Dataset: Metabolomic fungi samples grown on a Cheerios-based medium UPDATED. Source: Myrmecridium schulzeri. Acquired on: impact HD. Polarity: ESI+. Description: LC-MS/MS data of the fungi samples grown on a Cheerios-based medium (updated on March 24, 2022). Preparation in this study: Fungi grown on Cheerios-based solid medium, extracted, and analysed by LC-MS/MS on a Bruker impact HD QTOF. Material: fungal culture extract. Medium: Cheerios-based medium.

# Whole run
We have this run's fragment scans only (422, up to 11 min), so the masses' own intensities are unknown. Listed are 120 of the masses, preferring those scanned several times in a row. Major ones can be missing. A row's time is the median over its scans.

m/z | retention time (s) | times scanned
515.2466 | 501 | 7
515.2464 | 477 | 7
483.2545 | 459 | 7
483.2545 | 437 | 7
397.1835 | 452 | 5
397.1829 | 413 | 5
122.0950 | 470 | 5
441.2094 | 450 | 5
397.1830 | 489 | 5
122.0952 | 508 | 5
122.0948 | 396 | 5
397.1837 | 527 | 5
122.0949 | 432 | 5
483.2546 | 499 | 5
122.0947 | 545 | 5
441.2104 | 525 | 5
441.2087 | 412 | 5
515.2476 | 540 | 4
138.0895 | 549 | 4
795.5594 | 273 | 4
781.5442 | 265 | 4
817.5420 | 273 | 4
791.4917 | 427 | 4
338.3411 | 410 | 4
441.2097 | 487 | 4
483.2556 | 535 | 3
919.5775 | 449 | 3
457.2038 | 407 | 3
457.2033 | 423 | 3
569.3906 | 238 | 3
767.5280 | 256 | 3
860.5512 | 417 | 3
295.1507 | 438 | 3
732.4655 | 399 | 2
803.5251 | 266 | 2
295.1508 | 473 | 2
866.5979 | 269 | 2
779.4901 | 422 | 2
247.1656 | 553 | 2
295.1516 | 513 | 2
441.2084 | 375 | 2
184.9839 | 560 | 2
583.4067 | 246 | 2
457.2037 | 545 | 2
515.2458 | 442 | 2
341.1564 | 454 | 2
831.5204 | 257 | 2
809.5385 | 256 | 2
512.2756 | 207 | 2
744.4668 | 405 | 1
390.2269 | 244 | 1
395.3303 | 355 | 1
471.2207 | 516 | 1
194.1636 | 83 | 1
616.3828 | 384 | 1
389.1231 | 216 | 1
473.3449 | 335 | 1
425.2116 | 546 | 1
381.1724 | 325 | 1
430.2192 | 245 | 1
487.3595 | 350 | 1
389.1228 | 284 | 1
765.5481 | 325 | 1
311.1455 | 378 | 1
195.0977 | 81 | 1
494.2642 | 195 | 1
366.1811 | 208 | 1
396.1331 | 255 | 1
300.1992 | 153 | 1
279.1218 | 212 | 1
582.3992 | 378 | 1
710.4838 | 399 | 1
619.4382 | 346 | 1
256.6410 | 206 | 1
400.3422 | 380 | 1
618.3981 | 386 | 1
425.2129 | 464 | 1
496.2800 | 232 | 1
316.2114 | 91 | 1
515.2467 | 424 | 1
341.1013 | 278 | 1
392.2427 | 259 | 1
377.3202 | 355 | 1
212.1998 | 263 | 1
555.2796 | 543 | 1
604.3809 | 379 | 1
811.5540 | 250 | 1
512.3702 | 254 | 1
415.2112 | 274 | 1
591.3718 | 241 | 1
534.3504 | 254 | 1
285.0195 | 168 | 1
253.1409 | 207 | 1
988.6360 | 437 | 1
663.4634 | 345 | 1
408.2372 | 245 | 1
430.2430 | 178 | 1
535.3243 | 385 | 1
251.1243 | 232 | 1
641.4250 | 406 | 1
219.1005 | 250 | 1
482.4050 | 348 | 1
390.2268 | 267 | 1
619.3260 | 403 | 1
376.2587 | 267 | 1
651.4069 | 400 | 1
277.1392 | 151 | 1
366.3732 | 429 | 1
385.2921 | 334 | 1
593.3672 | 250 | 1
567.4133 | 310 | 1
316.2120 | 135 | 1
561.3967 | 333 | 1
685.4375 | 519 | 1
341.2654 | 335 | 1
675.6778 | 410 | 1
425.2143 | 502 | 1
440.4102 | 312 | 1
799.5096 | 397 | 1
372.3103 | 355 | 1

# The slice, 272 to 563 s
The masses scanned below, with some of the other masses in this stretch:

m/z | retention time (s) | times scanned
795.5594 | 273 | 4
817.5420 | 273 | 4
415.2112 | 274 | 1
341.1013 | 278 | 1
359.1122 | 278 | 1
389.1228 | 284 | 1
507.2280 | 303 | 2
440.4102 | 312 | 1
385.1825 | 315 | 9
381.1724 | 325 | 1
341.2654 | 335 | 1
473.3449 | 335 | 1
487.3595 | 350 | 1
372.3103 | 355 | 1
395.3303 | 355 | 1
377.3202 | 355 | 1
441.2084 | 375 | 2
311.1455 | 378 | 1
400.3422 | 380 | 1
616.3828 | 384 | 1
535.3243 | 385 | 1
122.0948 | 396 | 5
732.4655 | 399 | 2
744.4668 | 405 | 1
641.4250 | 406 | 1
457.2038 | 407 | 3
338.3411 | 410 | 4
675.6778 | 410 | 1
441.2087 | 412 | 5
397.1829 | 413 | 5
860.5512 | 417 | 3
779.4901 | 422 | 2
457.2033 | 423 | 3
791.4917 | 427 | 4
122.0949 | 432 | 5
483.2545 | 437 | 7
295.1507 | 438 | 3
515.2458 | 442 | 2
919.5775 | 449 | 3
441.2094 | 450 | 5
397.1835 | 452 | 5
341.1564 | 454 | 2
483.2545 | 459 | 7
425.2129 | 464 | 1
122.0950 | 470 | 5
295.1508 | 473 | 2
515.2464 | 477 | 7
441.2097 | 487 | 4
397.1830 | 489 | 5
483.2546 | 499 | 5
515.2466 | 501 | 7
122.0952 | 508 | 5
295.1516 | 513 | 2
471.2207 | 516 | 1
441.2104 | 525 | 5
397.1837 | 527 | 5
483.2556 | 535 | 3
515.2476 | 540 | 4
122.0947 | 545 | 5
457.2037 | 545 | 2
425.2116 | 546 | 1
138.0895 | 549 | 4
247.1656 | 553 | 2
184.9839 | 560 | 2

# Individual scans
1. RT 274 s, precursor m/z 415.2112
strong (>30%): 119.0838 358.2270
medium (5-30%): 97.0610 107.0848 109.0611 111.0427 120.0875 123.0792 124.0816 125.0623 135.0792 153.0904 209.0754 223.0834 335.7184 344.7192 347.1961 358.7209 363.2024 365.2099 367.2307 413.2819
Tentative composition C22H32NaO6+. (p = 0.52).
Peak formulas, by exact mass: 153.0904 C9H13O2+; 135.0792 C9H11O+; 111.0427 C6H7O2+; 109.0611 C5H10NaO+; 107.0848 C8H11+; 97.0610 C4H10NaO+
Possible structures for C22H32O6 [M+Na]+ (probability): CC(=O)OC1(C)C(OC(=O)C2(C)OC2C)CCC2(C)CC(=O)C(=C(C)C)CC21, p=0.24; something else, p=0.76

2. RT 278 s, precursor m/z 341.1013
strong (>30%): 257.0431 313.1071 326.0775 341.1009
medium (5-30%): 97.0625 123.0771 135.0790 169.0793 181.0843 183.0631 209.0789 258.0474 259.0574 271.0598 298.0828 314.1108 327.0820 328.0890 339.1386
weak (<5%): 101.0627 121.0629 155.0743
The ion is C19H17O6+. (p = 1.00).
Peak formulas, by exact mass: 341.1009 precursor; 326.0775 C18H14O6+•; 313.1071 C18H17O5+; 271.0598 C15H11O5+; 257.0431 C14H9O5+; 135.0790 C9H11O+

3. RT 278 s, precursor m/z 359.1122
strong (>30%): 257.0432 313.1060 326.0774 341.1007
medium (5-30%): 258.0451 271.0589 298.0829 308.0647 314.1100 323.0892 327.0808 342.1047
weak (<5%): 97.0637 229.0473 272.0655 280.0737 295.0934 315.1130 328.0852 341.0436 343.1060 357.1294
Ion C19H19O7+, likely [M+H]+ of C19H18O7; structure open. (p = 0.99).
Peak formulas, by exact mass: 341.1007 C19H17O6+; 326.0774 C18H14O6+•; 323.0892 C19H15O5+; 313.1060 C18H17O5+; 271.0589 C15H11O5+; 257.0432 C14H9O5+; 97.0637 C6H9O+

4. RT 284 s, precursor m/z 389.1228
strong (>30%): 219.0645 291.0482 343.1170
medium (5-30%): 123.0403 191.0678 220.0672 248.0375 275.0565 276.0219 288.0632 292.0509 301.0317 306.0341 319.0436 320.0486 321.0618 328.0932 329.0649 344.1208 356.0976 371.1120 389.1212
Tentative composition C20H21O8+. (p = 0.80).
Peak formulas, by exact mass: 389.1212 precursor; 371.1120 C20H19O7+; 343.1170 C19H19O6+; 329.0649 C17H13O7+; 321.0618 C15H13O8+; 319.0436 C15H11O8+; 306.0341 C14H10O8+•; 301.0317 C15H9O7+; 291.0482 C14H11O7+; 275.0565 C14H11O6+; 219.0645 C12H11O4+

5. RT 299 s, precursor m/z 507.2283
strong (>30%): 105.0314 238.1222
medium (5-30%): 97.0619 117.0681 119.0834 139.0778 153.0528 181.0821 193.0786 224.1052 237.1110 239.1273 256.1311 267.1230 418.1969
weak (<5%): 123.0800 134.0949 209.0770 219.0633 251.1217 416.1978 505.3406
Asperphenamate, O=C(NC(COC(=O)C(Cc1ccccc1)NC(=O)c1ccccc1)Cc1ccccc1)c1ccccc1; C32H30N2O4, [M+H]+. No standard was run. (p = 0.94). Class: Carboxylic acids and derivatives.
Peak formulas, by exact mass: 256.1311 C16H18NO2+; 238.1222 C16H16NO+ from *CC(Cc1ccccc1)NC(=O)c1ccccc1; 224.1052 C15H14NO+ from *C(Cc1ccccc1)NC(=O)c1ccccc1; 219.0633 C12H11O4+; 134.0949 C9H12N+
Possible structures for C32H30N2O4 [M+H]+ (probability): Asperphenamate, O=C(NC(COC(=O)C(Cc1ccccc1)NC(=O)c1ccccc1)Cc1ccccc1)c1ccccc1, p=0.94; something else, p=0.06

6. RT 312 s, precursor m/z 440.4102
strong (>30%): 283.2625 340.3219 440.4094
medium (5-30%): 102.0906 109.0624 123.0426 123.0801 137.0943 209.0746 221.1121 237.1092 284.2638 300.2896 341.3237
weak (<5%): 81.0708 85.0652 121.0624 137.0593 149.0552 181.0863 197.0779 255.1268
Ion C27H54NO3+, likely [M+H]+ of C27H53NO3; structure open. (p = 0.82).
Peak formulas, by exact mass: 440.4094 precursor; 340.3219 C21H42NO2+; 300.2896 C18H38NO2+; 283.2625 C18H35O2+; 102.0906 C5H12NO+; 81.0708 C6H9+
Possible structures for C27H53NO3 [M+H]+ (probability): CCCCCCCCCCCCCCCC(=O)OCCN1C(C)(C)CC(O)CC1(C)C (in silico), p=0.22; something else, p=0.78

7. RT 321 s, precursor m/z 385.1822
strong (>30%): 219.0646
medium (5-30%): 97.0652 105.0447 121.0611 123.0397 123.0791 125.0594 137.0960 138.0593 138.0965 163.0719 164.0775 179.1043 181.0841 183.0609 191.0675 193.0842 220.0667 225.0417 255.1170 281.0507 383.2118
Small ions: 97.0652 C6H9O+.

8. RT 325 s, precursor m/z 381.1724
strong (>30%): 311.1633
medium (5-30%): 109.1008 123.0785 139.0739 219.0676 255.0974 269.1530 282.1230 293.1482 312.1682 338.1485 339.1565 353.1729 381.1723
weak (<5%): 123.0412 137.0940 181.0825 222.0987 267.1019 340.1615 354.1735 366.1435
Ion C23H25O5+, likely [M+H]+ of C23H24O5; structure open. (p = 0.88).
Peak formulas, by exact mass: 381.1723 precursor; 353.1729 C22H25O4+; 339.1565 C21H23O4+; 311.1633 C20H23O3+; 269.1530 C18H21O2+; 267.1019 C17H15O3+; 139.0739 C8H11O2+; 109.1008 C8H13+
Possible structures for C23H24O5 [M+H]+ (probability): rotiorin, CCC(C)C=C(C)C=CC1=CC2=CC3=C(C(C)=O)C(=O)OC3(C)C(=O)C2=CO1, p=0.35; CCC(C)C=C(C)C=CC1=CC2=CC(=O)C3(C)OC(=O)C(C(C)=O)=C3C2=CO1, p=0.20; something else, p=0.45

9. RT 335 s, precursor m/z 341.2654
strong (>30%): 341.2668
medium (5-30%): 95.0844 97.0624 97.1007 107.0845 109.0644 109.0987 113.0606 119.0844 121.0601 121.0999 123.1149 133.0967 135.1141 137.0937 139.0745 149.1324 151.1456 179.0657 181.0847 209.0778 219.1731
Small ions: 113.0606 C6H9O2+, 97.1007 C7H13+.

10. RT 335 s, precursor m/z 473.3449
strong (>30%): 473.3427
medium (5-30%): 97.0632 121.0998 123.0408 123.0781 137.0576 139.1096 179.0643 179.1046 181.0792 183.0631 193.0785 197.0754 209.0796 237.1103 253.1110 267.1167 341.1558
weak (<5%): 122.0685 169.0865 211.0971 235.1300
Tentative composition C24H50NaO7+. This ion alone may not settle the call.

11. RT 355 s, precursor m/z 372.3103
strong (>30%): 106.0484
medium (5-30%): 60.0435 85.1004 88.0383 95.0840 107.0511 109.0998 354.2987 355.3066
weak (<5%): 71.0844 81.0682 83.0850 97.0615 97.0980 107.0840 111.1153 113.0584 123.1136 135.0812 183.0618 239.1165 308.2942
Level 2: Ser-C18:0 | C21H41NO4 | [M+H]+ | CCCCCCCCCCCCCCCCCC(=O)NC(CO)C(=O)O Branching and double-bond position are not determined by this spectrum.
Peak formulas, by exact mass: 354.2987 C21H40NO3+; 308.2942 C20H38NO+; 109.0998 C8H13+; 106.0484 C3H8NO3+; 88.0383 C3H6NO2+; 85.1004 C6H13+; 83.0850 C6H11+

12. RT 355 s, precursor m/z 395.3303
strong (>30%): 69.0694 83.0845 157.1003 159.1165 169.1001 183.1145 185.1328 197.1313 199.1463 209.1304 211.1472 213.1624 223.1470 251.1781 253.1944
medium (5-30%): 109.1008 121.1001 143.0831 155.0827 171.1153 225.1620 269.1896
The ion is C28H43O+. (p = 1.00). Class: Steroids and steroid derivatives.
Peak formulas, by exact mass: 269.1896 C19H25O+; 253.1944 C19H25+; 251.1781 C19H23+; 225.1620 C17H21+; 223.1470 C17H19+; 213.1624 C16H21+; 211.1472 C16H19+; 209.1304 C16H17+; 199.1463 C15H19+; 197.1313 C15H17+; 185.1328 C14H17+; 171.1153 C13H15+; 169.1001 C13H13+; 159.1165 C12H15+; 157.1003 C12H13+; 121.1001 C9H13+; 109.1008 C8H13+; 83.0845 C6H11+; 69.0694 C5H9+
Possible structures (probability): Cerevisterol, CC(C)C(C)C=CC(C)C1CCC2C3=CC(O)C4(O)CC(O)CCC4(C)C3CCC21C as [M+H-2H2O]+, p=0.20; ergosta-5,7,22,24(28)-tetraen-3beta-ol, C=C(C=CC(C)C1CCC2C3=CC=C4CC(O)CCC4(C)C3CCC21C)C(C)C as [M+H]+, p=0.14; 2beta,3beta,12alpha-trihydroxyergosta-7,22-diene, CC(C)C(C)C=CC(C)C1CCC2C3=CCC4CC(O)C(O)CC4(C)C3CC(O)C21C as [M+H-2H2O]+, p=0.06; something else, p=0.60

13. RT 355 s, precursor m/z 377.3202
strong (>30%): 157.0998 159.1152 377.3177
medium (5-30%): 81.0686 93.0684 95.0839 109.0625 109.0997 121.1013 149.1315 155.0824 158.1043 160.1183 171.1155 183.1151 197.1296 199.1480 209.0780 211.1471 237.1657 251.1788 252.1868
Tentative composition C28H41+. (p = 0.75).
Peak formulas, by exact mass: 377.3177 precursor; 252.1868 C19H24+•; 251.1788 C19H23+; 211.1471 C16H19+; 199.1480 C15H19+; 183.1151 C14H15+; 171.1155 C13H15+; 157.0998 C12H13+; 149.1315 C11H17+; 121.1013 C9H13+; 109.0997 C8H13+; 81.0686 C6H9+

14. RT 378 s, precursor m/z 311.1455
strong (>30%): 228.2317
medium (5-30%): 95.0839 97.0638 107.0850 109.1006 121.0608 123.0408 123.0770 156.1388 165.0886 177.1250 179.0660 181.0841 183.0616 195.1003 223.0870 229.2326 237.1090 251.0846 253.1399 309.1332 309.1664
Tentative composition C14H24NaO6+. A better scan would help confirm this.

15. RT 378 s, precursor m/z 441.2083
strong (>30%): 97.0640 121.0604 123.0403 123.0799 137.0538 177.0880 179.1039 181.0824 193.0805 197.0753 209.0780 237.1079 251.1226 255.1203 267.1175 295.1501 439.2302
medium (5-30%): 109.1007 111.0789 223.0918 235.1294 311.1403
Ion C20H34NaO9+, likely [M+Na]+ of C20H34O9; structure open. A better scan would help confirm this. (p = 0.81).
Peak formulas, by exact mass: 295.1501 C14H24NaO5+; 235.1294 C12H20NaO3+; 223.0918 C10H16NaO4+; 179.1039 C9H16NaO2+; 177.0880 C9H14NaO2+; 111.0789 C5H12NaO+; 109.1007 C8H13+; 97.0640 C6H9O+

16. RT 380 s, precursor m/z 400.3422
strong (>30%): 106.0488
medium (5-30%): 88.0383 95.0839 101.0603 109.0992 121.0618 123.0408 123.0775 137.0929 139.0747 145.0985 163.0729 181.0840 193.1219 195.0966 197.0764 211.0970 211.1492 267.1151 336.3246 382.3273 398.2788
The ion is C23H46NO4+. (p = 1.00).
Peak formulas, by exact mass: 336.3246 C22H42NO+; 211.1492 C16H19+; 193.1219 C12H17O2+; 139.0747 C8H11O2+; 106.0488 C3H8NO3+; 101.0603 C5H9O2+; 88.0383 C3H6NO2+

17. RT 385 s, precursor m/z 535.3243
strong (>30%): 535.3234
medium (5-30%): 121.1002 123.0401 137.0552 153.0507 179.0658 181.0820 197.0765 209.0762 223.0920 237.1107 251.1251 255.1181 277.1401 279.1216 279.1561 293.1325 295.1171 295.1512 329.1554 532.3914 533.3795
Tentative composition C28H48NaO8+. This ion alone may not settle the call. (p = 0.72).
Peak formulas, by exact mass: 535.3234 precursor; 329.1554 C14H26NaO7+; 295.1171 C15H19O6+; 279.1561 C14H24NaO4+; 277.1401 C14H22NaO4+; 251.1251 C12H20NaO4+; 223.0920 C10H16NaO4+; 153.0507 C6H10NaO3+; 121.1002 C9H13+

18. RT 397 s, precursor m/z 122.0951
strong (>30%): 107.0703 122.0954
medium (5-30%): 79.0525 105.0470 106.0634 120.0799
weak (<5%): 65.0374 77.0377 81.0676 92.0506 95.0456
Mass differences fit C2H7N to 77.0377. Small ions: 107.0703 C4H11O3+.

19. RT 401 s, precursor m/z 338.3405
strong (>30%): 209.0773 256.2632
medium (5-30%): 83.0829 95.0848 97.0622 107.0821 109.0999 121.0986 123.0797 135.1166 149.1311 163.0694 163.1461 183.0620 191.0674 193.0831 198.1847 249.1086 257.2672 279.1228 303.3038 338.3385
Ion C22H44NO+, likely [M+H]+ of C22H43NO; structure open. A better scan would help confirm this. (p = 0.76).
Peak formulas, by exact mass: 338.3385 precursor; 303.3038 C22H39+; 256.2632 C16H34NO+; 198.1847 C12H24NO+; 149.1311 C11H17+; 135.1166 C10H15+; 109.0999 C8H13+; 95.0848 C7H11+

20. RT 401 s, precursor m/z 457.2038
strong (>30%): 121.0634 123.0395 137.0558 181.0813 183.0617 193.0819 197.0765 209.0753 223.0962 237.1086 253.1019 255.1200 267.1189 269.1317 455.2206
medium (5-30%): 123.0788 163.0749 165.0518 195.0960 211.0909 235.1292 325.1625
Ion C20H34NaO10+, likely [M+Na]+ of C20H34O10; structure open. A better scan would help confirm this. (p = 0.75).
Peak formulas, by exact mass: 325.1625 C15H26NaO6+; 267.1189 C12H20NaO5+; 235.1292 C12H20NaO3+; 223.0962 C12H15O4+; 193.0819 C9H14NaO3+; 165.0518 C7H10NaO3+; 163.0749 C10H11O2+

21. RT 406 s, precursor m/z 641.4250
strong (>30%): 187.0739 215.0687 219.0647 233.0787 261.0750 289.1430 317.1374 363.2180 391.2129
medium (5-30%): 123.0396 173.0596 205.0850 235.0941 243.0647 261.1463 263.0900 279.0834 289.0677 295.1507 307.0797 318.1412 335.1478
Tentative composition C35H61O10+. This ion alone may not settle the call. (p = 0.68).
Peak formulas, by exact mass: 363.2180 C21H31O5+; 335.1478 C18H23O6+; 317.1374 C18H21O5+; 307.0797 C15H15O7+; 289.1430 C17H21O4+; 263.0900 C14H15O5+; 261.1463 C16H21O3+; 261.0750 C14H13O5+; 243.0647 C14H11O4+; 233.0787 C13H13O4+; 219.0647 C12H11O4+; 215.0687 C13H11O3+; 205.0850 C12H13O3+; 187.0739 C12H11O2+; 173.0596 C11H9O2+

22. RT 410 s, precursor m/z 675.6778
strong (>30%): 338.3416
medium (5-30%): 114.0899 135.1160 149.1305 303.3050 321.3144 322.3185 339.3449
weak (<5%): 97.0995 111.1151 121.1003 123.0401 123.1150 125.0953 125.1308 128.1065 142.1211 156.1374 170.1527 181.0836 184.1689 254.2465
Appears at about the same time as scan 19, and together they fit one molecule, C22H43NO, as [M+H]+ there and [2M+H]+ here. So this ion is probably C44H87N2O2+.
Peak formulas, by exact mass: 338.3416 C22H44NO+; 321.3144 C22H41O+; 303.3050 C22H39+; 254.2465 C16H32NO+; 135.1160 C10H15+; 128.1065 C7H14NO+; 114.0899 C6H12NO+

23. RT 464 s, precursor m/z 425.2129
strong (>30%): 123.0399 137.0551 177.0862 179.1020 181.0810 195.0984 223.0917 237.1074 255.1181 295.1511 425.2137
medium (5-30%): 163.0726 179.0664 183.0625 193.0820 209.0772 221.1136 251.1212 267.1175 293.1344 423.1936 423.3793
Ion C20H34NaO8+, likely [M+Na]+ of C20H34O8; structure open. A better scan would help confirm this. (p = 0.73).
Peak formulas, by exact mass: 425.2137 precursor; 293.1344 C14H22NaO5+; 221.1136 C11H18NaO3+; 193.0820 C9H14NaO3+; 179.0664 C8H12NaO3+; 163.0726 C8H12NaO2+

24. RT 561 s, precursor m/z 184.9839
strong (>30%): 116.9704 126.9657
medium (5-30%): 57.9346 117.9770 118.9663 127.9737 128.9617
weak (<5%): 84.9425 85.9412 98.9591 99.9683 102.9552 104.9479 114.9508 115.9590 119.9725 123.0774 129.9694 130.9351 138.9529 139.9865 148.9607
Likely inorganic or metal-containing ion. (p = 0.80)

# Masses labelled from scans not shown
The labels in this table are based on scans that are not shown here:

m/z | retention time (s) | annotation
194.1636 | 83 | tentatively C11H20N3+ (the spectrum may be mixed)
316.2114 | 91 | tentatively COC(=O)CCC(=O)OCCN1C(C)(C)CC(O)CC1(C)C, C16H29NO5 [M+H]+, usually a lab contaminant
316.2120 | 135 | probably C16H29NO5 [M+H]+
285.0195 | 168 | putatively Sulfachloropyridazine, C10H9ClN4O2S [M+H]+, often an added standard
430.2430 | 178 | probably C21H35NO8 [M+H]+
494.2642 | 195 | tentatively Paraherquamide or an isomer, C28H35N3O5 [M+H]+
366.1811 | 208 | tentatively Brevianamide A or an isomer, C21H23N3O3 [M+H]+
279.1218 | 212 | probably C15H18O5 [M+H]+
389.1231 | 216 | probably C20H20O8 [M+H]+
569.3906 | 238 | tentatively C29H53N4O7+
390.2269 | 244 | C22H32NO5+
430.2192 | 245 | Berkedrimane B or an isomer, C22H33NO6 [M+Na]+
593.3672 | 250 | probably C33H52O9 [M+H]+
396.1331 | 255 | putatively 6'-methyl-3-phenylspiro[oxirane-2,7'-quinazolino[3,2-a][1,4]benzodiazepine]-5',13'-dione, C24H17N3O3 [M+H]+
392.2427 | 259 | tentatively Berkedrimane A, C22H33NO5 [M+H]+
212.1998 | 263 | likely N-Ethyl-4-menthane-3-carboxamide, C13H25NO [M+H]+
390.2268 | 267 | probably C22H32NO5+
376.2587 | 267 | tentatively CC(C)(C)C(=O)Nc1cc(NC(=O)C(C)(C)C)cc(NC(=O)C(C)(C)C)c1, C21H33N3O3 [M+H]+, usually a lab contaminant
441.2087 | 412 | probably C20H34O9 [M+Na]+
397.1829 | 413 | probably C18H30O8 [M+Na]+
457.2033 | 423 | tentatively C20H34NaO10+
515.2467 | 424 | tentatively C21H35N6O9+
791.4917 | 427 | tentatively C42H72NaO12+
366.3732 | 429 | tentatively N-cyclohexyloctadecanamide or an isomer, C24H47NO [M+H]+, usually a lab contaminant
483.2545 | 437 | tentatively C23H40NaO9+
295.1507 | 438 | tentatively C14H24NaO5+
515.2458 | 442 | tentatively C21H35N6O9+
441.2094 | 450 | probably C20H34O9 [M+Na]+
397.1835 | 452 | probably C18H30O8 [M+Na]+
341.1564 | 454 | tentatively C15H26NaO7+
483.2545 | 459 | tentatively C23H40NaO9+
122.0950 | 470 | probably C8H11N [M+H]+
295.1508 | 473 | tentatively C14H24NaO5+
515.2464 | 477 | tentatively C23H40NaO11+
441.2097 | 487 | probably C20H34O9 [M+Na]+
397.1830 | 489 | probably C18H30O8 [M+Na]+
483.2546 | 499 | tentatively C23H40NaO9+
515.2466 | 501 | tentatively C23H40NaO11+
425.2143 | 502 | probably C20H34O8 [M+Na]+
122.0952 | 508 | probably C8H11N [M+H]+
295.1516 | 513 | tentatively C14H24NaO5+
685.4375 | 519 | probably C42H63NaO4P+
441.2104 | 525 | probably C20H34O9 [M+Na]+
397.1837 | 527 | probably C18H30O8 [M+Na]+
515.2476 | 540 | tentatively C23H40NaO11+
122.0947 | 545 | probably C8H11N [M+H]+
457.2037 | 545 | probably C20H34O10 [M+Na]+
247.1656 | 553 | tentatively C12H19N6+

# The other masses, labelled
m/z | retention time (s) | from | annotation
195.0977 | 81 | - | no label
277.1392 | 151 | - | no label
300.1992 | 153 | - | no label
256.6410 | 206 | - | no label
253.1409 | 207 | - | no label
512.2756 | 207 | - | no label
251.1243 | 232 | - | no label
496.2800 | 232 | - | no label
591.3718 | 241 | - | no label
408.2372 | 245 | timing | probably [M+H]+ of the molecule that gives 430.2192 (Berkedrimane B or an isomer)
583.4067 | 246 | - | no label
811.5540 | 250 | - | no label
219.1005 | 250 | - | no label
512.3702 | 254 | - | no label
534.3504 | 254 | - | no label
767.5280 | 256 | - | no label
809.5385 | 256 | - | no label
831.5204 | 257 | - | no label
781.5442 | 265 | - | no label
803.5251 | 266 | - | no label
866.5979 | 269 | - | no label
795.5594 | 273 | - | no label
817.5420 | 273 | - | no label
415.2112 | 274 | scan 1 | tentatively C22H32NaO6+
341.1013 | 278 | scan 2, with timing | probably [M+H-H2O]+ of the molecule that gives 359.1122 (C19H18O7)
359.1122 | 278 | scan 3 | probably C19H18O7 [M+H]+
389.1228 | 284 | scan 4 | tentatively C20H21O8+
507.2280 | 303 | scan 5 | Asperphenamate, C32H30N2O4 [M+H]+
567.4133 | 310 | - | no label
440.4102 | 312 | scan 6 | probably C27H53NO3 [M+H]+
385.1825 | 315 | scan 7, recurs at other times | no label (perhaps background, or a peak's tail)
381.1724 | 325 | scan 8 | probably C23H24O5 [M+H]+
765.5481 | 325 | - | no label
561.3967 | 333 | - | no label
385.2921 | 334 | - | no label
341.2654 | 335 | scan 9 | no label
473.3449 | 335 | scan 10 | tentatively C24H50NaO7+
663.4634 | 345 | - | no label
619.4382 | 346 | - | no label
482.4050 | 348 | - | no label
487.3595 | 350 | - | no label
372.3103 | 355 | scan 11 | putatively Ser-C18:0 or an isomer, C21H41NO4 [M+H]+
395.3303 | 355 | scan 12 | C28H43O+
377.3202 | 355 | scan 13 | tentatively C28H41+
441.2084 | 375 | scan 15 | probably C20H34O9 [M+Na]+
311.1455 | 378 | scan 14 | tentatively C14H24NaO6+
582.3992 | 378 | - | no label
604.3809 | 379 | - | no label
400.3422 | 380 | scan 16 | C23H46NO4+
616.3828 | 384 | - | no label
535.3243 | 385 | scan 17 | tentatively C28H48NaO8+
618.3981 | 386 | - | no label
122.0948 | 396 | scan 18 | no label
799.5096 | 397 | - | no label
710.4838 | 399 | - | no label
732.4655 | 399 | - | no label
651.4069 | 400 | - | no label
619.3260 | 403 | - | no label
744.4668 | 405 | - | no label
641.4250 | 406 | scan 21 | tentatively C35H61O10+
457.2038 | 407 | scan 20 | probably C20H34O10 [M+Na]+
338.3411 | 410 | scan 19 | probably C22H43NO [M+H]+
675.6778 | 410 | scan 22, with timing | probably [2M+H]+ of the molecule that gives 338.3411 (C22H43NO)
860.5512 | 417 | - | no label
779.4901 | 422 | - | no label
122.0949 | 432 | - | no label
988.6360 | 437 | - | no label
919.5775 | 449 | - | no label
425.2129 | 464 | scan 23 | probably C20H34O8 [M+Na]+
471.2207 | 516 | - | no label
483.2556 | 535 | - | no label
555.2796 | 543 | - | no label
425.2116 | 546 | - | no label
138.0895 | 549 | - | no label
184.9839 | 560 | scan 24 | probably an inorganic or metal-containing ion

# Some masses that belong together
- At 245 s, 2 masses probably come from one molecule, Berkedrimane B or an isomer (C22H33NO6): 430.2192 [M+Na]+ and 408.2372 [M+H]+.
- At 278 s, 2 masses probably come from one molecule, C19H18O7: 359.1122 [M+H]+ and 341.1013 [M+H-H2O]+.
- At 410 s, 2 masses probably come from one molecule, C22H43NO: 338.3411 [M+H]+ and 675.6778 [2M+H]+.